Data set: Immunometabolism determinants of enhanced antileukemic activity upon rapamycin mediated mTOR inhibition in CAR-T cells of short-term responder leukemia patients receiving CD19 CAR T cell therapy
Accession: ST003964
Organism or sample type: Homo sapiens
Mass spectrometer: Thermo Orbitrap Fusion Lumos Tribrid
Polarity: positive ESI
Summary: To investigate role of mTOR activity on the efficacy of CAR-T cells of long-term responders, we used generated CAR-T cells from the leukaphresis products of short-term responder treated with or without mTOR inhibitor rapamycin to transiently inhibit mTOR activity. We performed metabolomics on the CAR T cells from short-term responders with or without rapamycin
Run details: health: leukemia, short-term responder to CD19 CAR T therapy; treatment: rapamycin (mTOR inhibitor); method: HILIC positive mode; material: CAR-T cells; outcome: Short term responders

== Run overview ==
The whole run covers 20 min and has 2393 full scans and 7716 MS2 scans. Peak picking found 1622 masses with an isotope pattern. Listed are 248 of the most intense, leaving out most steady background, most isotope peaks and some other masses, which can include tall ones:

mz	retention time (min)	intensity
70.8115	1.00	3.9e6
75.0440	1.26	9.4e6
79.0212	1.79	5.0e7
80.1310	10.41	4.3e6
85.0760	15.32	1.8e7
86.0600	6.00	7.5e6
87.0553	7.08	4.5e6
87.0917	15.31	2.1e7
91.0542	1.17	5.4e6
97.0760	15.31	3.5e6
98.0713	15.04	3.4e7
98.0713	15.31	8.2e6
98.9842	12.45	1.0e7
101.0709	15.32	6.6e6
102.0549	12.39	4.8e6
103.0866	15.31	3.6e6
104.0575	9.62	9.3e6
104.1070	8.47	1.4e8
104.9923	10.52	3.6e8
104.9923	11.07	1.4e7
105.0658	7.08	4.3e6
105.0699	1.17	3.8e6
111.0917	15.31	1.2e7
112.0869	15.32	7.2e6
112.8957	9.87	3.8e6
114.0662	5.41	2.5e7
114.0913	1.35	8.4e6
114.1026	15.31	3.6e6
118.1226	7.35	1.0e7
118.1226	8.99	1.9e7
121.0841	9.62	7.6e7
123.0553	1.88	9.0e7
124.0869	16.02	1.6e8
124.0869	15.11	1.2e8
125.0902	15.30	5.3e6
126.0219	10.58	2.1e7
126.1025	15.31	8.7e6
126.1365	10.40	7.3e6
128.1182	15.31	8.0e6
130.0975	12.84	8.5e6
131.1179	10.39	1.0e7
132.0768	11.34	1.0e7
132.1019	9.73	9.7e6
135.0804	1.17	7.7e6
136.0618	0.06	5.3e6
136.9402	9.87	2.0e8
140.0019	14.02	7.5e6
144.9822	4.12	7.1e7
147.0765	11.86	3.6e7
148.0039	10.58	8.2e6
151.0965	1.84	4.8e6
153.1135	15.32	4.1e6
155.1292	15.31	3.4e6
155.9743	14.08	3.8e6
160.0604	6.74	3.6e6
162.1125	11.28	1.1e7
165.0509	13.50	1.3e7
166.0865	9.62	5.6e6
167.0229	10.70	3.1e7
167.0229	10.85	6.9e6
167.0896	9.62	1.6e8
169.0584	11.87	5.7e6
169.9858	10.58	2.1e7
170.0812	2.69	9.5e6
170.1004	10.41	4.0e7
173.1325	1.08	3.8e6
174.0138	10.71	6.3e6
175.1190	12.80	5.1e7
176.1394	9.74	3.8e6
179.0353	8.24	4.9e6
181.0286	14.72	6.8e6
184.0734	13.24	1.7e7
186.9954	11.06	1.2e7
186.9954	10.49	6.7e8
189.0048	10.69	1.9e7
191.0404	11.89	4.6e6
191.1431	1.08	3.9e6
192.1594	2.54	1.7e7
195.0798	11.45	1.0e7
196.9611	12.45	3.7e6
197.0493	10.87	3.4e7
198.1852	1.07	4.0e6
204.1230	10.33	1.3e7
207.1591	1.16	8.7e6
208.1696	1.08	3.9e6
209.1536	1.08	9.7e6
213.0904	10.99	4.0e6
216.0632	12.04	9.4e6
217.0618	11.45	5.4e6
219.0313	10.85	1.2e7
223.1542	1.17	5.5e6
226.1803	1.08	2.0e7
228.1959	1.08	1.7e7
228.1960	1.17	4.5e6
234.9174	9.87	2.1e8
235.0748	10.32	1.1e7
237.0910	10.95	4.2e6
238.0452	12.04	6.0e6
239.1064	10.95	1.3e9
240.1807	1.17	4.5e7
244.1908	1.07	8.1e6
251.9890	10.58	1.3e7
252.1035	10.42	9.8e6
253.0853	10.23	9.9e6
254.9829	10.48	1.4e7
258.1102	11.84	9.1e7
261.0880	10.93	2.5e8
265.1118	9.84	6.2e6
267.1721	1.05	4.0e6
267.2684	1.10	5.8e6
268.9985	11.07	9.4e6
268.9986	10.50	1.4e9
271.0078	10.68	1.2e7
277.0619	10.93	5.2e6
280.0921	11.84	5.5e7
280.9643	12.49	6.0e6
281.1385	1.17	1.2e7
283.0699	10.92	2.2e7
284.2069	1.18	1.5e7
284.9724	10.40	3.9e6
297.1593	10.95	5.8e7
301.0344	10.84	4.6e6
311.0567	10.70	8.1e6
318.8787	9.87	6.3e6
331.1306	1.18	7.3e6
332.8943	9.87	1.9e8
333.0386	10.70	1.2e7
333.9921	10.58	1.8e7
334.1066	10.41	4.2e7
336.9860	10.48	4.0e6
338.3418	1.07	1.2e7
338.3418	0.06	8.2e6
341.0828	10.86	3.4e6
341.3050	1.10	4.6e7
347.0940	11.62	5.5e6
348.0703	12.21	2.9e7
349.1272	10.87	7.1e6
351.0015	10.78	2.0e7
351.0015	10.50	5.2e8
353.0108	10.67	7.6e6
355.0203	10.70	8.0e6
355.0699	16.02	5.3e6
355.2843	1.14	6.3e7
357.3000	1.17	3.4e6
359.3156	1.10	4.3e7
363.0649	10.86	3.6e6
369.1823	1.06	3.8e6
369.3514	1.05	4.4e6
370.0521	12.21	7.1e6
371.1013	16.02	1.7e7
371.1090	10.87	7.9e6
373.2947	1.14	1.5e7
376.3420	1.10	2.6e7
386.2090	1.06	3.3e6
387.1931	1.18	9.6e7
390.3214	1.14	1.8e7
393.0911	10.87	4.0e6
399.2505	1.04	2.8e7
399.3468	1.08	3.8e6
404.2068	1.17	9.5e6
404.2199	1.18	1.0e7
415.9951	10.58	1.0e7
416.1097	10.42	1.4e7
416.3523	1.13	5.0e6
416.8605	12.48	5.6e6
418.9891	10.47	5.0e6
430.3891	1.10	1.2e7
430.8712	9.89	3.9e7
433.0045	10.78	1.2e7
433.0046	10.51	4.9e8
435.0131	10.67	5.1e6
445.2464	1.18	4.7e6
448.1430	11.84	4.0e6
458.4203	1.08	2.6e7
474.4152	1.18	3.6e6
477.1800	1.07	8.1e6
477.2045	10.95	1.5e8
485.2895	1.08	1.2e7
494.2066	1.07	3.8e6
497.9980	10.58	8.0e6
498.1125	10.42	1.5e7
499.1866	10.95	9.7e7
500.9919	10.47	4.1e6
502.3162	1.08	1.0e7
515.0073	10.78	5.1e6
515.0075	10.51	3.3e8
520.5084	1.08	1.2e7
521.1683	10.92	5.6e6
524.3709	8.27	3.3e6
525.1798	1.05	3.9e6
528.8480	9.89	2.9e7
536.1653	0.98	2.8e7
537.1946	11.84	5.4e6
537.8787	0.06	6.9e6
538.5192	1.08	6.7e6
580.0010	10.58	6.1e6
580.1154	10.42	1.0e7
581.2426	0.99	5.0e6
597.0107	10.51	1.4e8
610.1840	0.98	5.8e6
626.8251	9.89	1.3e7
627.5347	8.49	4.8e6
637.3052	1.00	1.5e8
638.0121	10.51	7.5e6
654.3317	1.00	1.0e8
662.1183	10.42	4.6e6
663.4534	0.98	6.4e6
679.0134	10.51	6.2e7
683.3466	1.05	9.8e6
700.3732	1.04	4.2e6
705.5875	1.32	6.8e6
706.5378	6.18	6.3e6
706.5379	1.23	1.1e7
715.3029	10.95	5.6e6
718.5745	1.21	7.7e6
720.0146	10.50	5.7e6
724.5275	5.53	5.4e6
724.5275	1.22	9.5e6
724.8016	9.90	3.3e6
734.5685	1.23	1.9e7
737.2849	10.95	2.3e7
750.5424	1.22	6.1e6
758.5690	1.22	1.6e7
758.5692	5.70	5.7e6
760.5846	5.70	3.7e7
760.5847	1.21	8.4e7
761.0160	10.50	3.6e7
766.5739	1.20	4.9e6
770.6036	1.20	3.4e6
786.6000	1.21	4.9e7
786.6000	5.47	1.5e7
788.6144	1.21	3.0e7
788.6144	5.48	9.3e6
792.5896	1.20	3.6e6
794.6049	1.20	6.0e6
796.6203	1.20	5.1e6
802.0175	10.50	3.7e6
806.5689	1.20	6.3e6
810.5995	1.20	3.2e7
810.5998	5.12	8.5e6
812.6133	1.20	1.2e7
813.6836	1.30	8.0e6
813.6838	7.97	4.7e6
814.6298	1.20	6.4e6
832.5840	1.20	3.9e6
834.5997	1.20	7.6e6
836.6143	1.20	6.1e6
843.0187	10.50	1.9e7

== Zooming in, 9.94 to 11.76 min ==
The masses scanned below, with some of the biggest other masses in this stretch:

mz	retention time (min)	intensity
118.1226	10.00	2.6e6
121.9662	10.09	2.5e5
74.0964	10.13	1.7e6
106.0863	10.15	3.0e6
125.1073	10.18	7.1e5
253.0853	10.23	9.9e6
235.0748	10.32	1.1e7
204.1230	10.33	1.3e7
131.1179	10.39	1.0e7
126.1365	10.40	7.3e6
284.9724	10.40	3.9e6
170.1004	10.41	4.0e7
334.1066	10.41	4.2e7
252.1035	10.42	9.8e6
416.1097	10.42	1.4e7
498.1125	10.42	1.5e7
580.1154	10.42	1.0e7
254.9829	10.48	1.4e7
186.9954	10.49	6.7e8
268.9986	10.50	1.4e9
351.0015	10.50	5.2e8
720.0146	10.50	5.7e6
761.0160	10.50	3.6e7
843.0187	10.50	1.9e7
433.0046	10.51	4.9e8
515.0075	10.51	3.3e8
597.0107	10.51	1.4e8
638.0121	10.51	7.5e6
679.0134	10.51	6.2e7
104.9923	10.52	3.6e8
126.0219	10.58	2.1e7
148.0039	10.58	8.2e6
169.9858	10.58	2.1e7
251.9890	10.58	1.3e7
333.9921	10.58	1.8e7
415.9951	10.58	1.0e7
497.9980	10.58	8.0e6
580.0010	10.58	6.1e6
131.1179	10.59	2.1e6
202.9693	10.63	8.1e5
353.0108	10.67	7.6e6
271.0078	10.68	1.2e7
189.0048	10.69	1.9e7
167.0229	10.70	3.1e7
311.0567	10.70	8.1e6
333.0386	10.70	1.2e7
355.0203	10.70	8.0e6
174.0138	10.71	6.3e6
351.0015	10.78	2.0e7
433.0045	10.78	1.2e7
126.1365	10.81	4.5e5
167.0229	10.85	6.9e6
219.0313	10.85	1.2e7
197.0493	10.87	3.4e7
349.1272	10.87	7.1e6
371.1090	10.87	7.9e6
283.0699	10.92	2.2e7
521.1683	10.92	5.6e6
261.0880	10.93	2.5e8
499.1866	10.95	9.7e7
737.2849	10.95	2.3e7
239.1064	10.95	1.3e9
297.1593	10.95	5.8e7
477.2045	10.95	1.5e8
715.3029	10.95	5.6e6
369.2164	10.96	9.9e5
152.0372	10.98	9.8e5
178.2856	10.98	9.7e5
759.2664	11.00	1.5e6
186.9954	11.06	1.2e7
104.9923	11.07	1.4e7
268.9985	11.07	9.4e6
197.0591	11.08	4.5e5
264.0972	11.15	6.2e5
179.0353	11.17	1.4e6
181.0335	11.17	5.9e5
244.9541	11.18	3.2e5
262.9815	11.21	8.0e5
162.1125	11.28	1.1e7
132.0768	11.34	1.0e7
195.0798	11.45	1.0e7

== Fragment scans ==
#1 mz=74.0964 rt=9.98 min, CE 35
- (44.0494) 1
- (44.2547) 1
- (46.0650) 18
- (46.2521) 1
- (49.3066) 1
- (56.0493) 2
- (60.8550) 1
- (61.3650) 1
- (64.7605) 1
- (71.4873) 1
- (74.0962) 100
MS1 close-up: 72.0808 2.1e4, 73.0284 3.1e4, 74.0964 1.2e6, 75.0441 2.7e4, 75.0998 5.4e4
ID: Neutral losses: C2H4 to 46.0650. Fragment formulas: 46.0650 C2H8N+, 44.0494 C2H6N+. Composition C4H12N+; not identified further. Likely class: Organonitrogen compounds. May be an in-source fragment.

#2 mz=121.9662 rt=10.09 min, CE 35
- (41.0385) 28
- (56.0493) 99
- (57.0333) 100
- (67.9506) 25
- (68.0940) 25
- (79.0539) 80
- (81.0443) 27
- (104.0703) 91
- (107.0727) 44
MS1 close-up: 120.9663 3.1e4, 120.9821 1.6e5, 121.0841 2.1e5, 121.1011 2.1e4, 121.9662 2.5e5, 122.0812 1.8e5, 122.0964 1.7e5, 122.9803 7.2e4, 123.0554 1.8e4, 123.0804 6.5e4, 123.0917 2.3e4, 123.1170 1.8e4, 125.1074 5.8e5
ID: No annotation. The spectrum may be mixed.

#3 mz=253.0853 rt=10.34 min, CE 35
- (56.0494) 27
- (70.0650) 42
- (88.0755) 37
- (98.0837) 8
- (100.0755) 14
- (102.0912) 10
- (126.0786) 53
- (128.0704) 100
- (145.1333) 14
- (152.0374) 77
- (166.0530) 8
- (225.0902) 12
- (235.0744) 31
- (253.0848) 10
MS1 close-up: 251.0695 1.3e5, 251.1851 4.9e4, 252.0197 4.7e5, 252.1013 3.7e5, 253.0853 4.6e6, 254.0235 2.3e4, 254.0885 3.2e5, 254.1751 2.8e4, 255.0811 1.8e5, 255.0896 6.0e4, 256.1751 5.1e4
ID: Fragment formulas: 235.0744 C8H15N2O4S+, 152.0374 C4H10NO3S+, 128.0704 C6H10NO2+, 88.0755 C4H10NO+, 70.0650 C4H8N+, 56.0494 C3H6N+. Likely formula C8H16N2O5S ([M+H]+, ion C8H17N2O5S+).
Chance of each structure for C8H16N2O5S [M+H]+:
  O=C1CN(CCO)CCN1CCS(=O)(=O)O (in silico): 9%
  O=C1CN(CCS(=O)(=O)O)CCN1CCO (in silico): 5%
  other: 86%

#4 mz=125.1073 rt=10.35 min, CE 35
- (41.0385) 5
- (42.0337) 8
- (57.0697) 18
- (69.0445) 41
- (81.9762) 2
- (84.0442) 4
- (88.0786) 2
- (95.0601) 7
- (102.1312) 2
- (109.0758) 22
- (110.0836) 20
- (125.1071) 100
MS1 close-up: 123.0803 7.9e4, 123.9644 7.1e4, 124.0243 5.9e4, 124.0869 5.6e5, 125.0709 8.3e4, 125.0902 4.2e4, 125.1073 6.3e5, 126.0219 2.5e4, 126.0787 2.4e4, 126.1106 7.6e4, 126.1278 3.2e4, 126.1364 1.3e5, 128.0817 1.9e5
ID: Fragment formulas: 109.0758 C6H9N2+, 69.0445 C3H5N2+, 57.0697 C4H9+. Composition C7H13N2+; not identified further. Likely class: Azoles.

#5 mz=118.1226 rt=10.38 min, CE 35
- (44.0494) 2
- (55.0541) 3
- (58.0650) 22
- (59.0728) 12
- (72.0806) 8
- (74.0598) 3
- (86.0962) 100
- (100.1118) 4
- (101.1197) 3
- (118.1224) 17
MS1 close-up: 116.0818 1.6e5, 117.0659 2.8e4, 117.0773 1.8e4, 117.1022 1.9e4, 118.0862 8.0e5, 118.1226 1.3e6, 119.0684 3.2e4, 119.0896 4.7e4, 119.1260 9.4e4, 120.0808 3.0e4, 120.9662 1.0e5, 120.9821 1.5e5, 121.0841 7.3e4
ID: Peaks explained: 86.0962 C5H12N+, 58.0650 C3H8N+. Composition C6H16NO+; not identified further.

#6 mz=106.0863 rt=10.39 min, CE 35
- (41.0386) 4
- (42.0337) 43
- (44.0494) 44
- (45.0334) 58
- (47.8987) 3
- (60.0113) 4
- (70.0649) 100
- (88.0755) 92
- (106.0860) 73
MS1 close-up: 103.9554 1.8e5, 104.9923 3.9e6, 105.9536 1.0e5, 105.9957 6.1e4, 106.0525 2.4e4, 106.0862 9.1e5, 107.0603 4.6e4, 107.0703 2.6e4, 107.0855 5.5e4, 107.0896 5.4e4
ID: Peaks explained: 88.0755 C4H10NO+, 70.0649 C4H8N+, 45.0334 C2H5O+, 44.0494 C2H6N+, 42.0337 C2H4N+, 41.0386 C3H5+. Level 2: Diethanolamine | C4H11NO2 | [M+H]+ | OCCNCCO. (Organonitrogen compounds)

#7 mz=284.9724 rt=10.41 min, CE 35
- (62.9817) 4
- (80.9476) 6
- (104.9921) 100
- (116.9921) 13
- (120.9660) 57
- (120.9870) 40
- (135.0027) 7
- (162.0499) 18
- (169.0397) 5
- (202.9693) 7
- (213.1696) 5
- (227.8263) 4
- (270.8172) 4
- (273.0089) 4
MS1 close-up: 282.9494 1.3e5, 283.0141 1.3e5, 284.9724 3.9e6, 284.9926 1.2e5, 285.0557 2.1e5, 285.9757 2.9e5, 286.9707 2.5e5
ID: Likely salt cluster ion: C4H9O8PNa3+.

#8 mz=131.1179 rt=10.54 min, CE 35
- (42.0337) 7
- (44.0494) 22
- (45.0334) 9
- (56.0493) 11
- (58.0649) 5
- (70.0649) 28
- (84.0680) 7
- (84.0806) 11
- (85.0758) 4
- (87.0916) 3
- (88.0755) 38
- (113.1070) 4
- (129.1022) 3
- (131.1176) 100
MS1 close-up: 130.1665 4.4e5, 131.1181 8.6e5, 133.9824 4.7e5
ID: Fragment formulas: 88.0755 C4H10NO+, 84.0806 C5H10N+, 70.0649 C4H8N+, 56.0493 C3H6N+, 45.0334 C2H5O+, 44.0494 C2H6N+. [M+H]+ of 1-Piperazineethanol (C6H14N2O); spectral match. OCCN1CCNCC1

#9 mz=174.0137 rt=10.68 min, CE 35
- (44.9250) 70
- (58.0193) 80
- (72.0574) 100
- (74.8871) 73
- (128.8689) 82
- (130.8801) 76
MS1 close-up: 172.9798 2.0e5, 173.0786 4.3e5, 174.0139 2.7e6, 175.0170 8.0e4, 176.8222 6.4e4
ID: Likely inorganic or metal-containing ion.

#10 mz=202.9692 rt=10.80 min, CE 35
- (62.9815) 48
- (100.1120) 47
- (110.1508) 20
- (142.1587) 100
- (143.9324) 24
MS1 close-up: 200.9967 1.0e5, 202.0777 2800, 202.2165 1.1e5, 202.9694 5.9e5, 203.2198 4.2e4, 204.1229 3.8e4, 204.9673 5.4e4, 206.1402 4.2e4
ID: No confident match or formula.

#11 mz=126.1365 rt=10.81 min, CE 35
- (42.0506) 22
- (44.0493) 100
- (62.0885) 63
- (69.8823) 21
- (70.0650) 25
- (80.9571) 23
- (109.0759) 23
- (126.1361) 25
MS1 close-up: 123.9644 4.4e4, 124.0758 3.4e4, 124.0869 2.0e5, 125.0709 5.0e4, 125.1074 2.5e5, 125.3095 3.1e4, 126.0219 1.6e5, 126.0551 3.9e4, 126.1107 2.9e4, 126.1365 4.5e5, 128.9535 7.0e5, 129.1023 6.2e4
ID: No annotation.

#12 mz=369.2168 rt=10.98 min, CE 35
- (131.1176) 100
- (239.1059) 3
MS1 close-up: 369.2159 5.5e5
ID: Small ions: 131.1176 C6H15N2O+. Candidate ion formulas, none certain: C22H29N2O3+, score 0.72. The first would be C22H28N2O3 as [M+H]+.

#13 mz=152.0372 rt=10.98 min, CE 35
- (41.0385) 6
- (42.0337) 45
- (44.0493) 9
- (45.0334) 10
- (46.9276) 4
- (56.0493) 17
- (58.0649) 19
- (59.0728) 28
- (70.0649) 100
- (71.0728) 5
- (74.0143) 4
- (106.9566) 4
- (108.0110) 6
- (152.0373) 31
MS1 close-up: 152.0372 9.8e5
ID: Best ion formula, uncertain: C4H10NO3S+. May be an in-source fragment.

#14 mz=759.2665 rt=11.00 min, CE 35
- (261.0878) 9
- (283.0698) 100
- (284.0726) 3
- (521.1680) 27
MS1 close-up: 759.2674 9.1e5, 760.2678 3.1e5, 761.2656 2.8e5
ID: Candidate ion formulas, none certain: C45H40N2NaO8+, score 0.35.

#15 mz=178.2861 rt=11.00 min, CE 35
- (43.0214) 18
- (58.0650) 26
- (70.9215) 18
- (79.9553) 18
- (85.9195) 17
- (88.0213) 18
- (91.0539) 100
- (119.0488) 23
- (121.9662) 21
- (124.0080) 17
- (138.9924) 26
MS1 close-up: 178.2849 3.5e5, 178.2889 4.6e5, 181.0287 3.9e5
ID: No annotation.

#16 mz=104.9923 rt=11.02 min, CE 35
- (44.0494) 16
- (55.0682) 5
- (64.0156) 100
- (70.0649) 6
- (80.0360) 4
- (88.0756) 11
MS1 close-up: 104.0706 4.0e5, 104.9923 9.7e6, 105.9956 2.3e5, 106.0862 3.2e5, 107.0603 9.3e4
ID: Unassigned.

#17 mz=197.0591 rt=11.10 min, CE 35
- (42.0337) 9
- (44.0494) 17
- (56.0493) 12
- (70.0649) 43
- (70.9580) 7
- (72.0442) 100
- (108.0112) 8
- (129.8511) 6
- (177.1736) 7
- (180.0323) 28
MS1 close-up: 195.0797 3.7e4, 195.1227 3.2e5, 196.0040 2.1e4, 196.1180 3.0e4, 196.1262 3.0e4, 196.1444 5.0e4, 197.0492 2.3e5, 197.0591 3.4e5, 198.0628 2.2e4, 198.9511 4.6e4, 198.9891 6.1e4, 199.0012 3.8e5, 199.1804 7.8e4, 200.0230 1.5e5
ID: Neutral losses: NH3 to 180.0323. Best ion formula, uncertain: C5H13N2O4S+.

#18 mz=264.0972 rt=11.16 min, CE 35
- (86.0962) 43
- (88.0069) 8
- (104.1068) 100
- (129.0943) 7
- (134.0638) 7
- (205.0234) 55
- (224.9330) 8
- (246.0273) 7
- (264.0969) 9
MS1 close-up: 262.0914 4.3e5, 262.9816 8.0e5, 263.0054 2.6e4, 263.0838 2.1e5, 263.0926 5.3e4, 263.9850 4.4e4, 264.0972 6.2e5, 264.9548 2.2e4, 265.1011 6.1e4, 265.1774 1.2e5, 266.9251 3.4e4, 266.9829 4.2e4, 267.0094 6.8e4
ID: Neutral losses: C3H9N to 205.0234. Peaks explained: 205.0234 C5H11NaO5P+, 104.1068 C5H14NO+, 86.0962 C5H12N+. Best ion formula, uncertain: C8H20NNaO5P+.
Chance of each structure:
  CC(O)COP(=O)([O-])OCC[N+](C)(C)C as [M+Na]+ (in silico): 8%
  C[N+](C)(C)CCOP(=O)(O)OCCCO as [M+Na]+: 8%
  CC(CO)OP(=O)([O-])OCC[N+](C)(C)C as [M+Na]+ (in silico): 4%
  other: 80%

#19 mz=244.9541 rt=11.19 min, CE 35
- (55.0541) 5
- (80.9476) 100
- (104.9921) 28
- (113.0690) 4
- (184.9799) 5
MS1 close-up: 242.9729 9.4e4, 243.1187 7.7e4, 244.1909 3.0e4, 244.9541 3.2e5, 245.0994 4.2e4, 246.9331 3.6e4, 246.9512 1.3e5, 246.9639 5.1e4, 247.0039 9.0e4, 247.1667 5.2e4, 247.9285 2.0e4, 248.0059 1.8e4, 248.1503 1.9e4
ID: Likely inorganic or metal-containing ion.

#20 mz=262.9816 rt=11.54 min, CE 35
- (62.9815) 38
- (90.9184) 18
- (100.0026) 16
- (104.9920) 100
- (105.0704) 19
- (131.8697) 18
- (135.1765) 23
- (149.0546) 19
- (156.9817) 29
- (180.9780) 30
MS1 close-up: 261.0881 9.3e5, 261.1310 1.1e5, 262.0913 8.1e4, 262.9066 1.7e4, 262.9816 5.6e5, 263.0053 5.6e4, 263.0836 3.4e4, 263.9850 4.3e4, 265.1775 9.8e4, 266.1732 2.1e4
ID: Likely inorganic or metal-containing ion. A better scan would help confirm this.

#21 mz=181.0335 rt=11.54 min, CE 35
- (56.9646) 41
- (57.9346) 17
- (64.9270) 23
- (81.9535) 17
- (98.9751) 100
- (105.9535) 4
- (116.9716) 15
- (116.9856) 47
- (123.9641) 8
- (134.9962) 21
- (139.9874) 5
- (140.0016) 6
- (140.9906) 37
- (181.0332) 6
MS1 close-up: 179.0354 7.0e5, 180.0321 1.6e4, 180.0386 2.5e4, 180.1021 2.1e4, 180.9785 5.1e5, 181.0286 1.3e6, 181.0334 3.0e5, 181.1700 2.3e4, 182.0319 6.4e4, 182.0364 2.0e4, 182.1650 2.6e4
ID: Likely inorganic or metal-containing ion. The spectrum may be mixed.

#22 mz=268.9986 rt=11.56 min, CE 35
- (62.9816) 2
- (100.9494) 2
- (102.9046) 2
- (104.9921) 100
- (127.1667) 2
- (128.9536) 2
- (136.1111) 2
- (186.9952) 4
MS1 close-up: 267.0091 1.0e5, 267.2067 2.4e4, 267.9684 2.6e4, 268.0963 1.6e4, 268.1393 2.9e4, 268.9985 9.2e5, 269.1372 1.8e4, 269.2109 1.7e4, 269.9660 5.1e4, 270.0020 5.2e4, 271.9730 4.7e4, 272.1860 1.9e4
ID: Likely salt cluster ion: C6H9O6Na4+.

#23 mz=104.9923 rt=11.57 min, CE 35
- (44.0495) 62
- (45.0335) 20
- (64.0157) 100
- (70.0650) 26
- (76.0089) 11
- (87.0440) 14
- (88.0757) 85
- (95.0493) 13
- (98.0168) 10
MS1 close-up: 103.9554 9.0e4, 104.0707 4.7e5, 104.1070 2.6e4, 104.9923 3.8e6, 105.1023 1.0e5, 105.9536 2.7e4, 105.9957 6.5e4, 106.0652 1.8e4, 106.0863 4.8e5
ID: Not annotated.

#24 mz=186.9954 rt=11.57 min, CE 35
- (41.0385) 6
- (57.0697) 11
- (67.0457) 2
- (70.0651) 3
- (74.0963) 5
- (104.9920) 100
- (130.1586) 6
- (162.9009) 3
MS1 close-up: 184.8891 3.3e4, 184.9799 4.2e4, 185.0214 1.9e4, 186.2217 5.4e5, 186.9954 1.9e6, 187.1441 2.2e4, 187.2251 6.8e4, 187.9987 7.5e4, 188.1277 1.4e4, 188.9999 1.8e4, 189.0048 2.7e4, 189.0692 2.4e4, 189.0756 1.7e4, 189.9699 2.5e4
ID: Unknown.

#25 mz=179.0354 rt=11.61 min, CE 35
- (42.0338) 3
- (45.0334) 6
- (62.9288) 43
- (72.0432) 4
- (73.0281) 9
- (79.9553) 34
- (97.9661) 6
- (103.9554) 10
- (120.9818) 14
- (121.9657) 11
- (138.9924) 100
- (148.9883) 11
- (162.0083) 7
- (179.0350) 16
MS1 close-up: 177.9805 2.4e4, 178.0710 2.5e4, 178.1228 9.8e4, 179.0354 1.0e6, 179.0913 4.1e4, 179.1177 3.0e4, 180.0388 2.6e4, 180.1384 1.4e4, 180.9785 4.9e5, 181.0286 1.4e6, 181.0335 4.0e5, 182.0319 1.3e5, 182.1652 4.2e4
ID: Small ions: 73.0281 C3H5O2+, 45.0334 C2H5O+.

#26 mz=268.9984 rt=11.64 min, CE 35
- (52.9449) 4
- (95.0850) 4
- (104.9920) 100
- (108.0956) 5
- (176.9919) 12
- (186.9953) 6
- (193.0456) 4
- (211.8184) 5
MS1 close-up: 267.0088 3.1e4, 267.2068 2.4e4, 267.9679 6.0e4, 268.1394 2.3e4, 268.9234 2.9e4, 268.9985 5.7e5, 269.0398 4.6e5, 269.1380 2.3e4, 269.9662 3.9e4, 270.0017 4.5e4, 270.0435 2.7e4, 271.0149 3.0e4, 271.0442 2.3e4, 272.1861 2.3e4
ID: Likely salt cluster ion: C6H9O6Na4+.

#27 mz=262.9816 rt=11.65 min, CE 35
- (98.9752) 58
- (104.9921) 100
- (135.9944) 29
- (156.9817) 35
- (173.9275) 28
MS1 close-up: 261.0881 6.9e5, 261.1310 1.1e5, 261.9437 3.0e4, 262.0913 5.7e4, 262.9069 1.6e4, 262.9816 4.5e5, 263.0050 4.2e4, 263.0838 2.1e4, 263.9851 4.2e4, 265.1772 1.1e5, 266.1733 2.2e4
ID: Likely inorganic or metal-containing ion. A better scan would help confirm this.

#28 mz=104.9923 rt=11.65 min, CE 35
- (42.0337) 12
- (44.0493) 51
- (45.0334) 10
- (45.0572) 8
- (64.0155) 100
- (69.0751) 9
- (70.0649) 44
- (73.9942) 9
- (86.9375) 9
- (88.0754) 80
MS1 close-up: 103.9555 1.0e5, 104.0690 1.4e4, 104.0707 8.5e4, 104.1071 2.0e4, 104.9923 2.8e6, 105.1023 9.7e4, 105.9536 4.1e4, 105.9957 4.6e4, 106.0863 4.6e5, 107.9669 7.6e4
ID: Not annotated.

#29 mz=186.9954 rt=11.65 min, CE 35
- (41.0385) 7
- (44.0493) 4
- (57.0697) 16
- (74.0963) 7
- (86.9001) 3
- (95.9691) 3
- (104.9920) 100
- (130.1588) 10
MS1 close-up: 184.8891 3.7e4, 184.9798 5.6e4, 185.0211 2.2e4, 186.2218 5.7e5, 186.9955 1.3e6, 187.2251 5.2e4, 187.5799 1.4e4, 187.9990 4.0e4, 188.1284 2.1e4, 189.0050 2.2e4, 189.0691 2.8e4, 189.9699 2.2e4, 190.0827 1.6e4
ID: Not annotated.

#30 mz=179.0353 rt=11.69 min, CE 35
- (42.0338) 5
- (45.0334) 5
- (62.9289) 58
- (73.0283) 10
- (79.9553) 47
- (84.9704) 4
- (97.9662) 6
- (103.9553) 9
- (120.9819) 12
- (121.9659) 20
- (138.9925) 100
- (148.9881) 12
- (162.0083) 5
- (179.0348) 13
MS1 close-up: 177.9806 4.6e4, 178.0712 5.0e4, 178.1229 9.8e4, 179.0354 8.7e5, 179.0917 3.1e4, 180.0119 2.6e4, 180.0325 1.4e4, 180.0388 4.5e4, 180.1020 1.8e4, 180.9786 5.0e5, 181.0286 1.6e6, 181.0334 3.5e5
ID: Small ions: 73.0283 C3H5O2+.

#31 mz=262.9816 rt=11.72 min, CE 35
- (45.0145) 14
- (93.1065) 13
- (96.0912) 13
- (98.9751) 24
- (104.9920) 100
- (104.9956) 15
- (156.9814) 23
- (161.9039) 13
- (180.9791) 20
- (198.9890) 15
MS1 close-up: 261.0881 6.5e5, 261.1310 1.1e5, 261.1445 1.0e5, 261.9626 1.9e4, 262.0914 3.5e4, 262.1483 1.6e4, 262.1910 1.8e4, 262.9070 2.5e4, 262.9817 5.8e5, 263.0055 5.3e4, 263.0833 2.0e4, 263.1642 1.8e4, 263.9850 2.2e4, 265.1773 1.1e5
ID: Likely inorganic or metal-containing ion. A better scan would help confirm this.

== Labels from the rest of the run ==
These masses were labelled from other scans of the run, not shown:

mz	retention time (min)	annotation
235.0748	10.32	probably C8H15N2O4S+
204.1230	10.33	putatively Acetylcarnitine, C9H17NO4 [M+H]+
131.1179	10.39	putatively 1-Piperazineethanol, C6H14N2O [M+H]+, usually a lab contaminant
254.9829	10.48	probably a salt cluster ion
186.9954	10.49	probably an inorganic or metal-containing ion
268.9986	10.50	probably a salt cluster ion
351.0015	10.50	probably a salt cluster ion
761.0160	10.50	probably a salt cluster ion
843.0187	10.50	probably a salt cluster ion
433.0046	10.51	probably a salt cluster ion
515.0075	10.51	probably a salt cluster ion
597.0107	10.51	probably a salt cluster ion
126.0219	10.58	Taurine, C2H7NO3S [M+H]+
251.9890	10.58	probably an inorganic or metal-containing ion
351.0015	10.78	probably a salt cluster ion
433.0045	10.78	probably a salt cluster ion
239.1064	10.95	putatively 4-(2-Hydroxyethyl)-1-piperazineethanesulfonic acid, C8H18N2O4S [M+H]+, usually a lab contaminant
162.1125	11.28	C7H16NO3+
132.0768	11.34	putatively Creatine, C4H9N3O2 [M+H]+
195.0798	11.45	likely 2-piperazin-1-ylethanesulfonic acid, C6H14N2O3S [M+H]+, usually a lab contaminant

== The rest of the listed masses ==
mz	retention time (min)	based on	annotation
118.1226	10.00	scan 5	C6H16NO+
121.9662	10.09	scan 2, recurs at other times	no label (perhaps background, or a peak's tail)
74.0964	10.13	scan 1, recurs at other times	C4H12N+ (perhaps background, or a peak's tail)
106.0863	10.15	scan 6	putatively Diethanolamine, C4H11NO2 [M+H]+, usually a lab contaminant
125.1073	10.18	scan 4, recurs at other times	C7H13N2+ (perhaps background, or a peak's tail)
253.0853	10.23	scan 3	probably C8H16N2O5S [M+H]+
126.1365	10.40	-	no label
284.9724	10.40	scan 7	probably a salt cluster ion
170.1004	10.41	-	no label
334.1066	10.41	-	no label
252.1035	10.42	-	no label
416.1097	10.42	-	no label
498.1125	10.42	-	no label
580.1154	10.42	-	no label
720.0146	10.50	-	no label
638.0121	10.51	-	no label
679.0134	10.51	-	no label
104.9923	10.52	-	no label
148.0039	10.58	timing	probably [M+Na]+ of the molecule that gives 126.0219 (Taurine)
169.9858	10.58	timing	probably [M+2Na-H]+ of the molecule that gives 126.0219 (Taurine)
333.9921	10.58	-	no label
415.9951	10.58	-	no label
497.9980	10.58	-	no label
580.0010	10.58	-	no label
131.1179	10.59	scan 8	putatively 1-Piperazineethanol, C6H14N2O [M+H]+, usually a lab contaminant
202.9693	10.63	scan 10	no label
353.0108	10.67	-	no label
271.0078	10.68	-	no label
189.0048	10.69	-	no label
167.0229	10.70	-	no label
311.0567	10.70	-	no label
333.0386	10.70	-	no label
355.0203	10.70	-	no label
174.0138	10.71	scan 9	probably an inorganic or metal-containing ion
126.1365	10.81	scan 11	no label
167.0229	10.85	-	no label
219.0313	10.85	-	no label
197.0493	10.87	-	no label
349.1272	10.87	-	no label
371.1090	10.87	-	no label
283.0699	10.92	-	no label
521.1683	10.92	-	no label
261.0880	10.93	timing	probably [M+Na]+ of the molecule that gives 239.1064 (C8H18N2O4S), usually a lab contaminant
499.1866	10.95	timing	probably [2M+Na]+ of the molecule that gives 239.1064 (C8H18N2O4S), usually a lab contaminant
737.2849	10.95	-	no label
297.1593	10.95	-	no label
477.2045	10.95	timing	probably [2M+H]+ of the molecule that gives 239.1064 (C8H18N2O4S), usually a lab contaminant
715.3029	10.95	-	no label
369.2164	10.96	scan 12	no label
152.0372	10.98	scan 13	tentatively C4H10NO3S+
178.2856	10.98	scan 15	no label
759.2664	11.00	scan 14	no label
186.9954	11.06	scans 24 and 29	no label
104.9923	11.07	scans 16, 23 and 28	no label
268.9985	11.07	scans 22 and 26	probably a salt cluster ion
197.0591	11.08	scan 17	tentatively C5H13N2O4S+
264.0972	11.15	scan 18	tentatively C8H20NNaO5P+
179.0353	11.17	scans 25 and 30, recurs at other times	no label (perhaps background, or a peak's tail)
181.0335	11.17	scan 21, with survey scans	probably an isotope peak of 179.0353
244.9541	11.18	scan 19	probably an inorganic or metal-containing ion
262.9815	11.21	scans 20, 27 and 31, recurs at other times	probably an inorganic or metal-containing ion (perhaps background, or a peak's tail)

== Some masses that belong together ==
- At 10.58 min, 3 masses probably come from one molecule, Taurine (C2H7NO3S): 126.0219 [M+H]+, 148.0039 [M+Na]+ and 169.9858 [M+2Na-H]+.
- At 10.95 min, 4 masses probably come from one molecule, putatively 4-(2-Hydroxyethyl)-1-piperazineethanesulfonic acid (C8H18N2O4S), usually a lab contaminant: 239.1064 [M+H]+, 261.0880 [M+Na]+, 477.2045 [2M+H]+ and 499.1866 [2M+Na]+.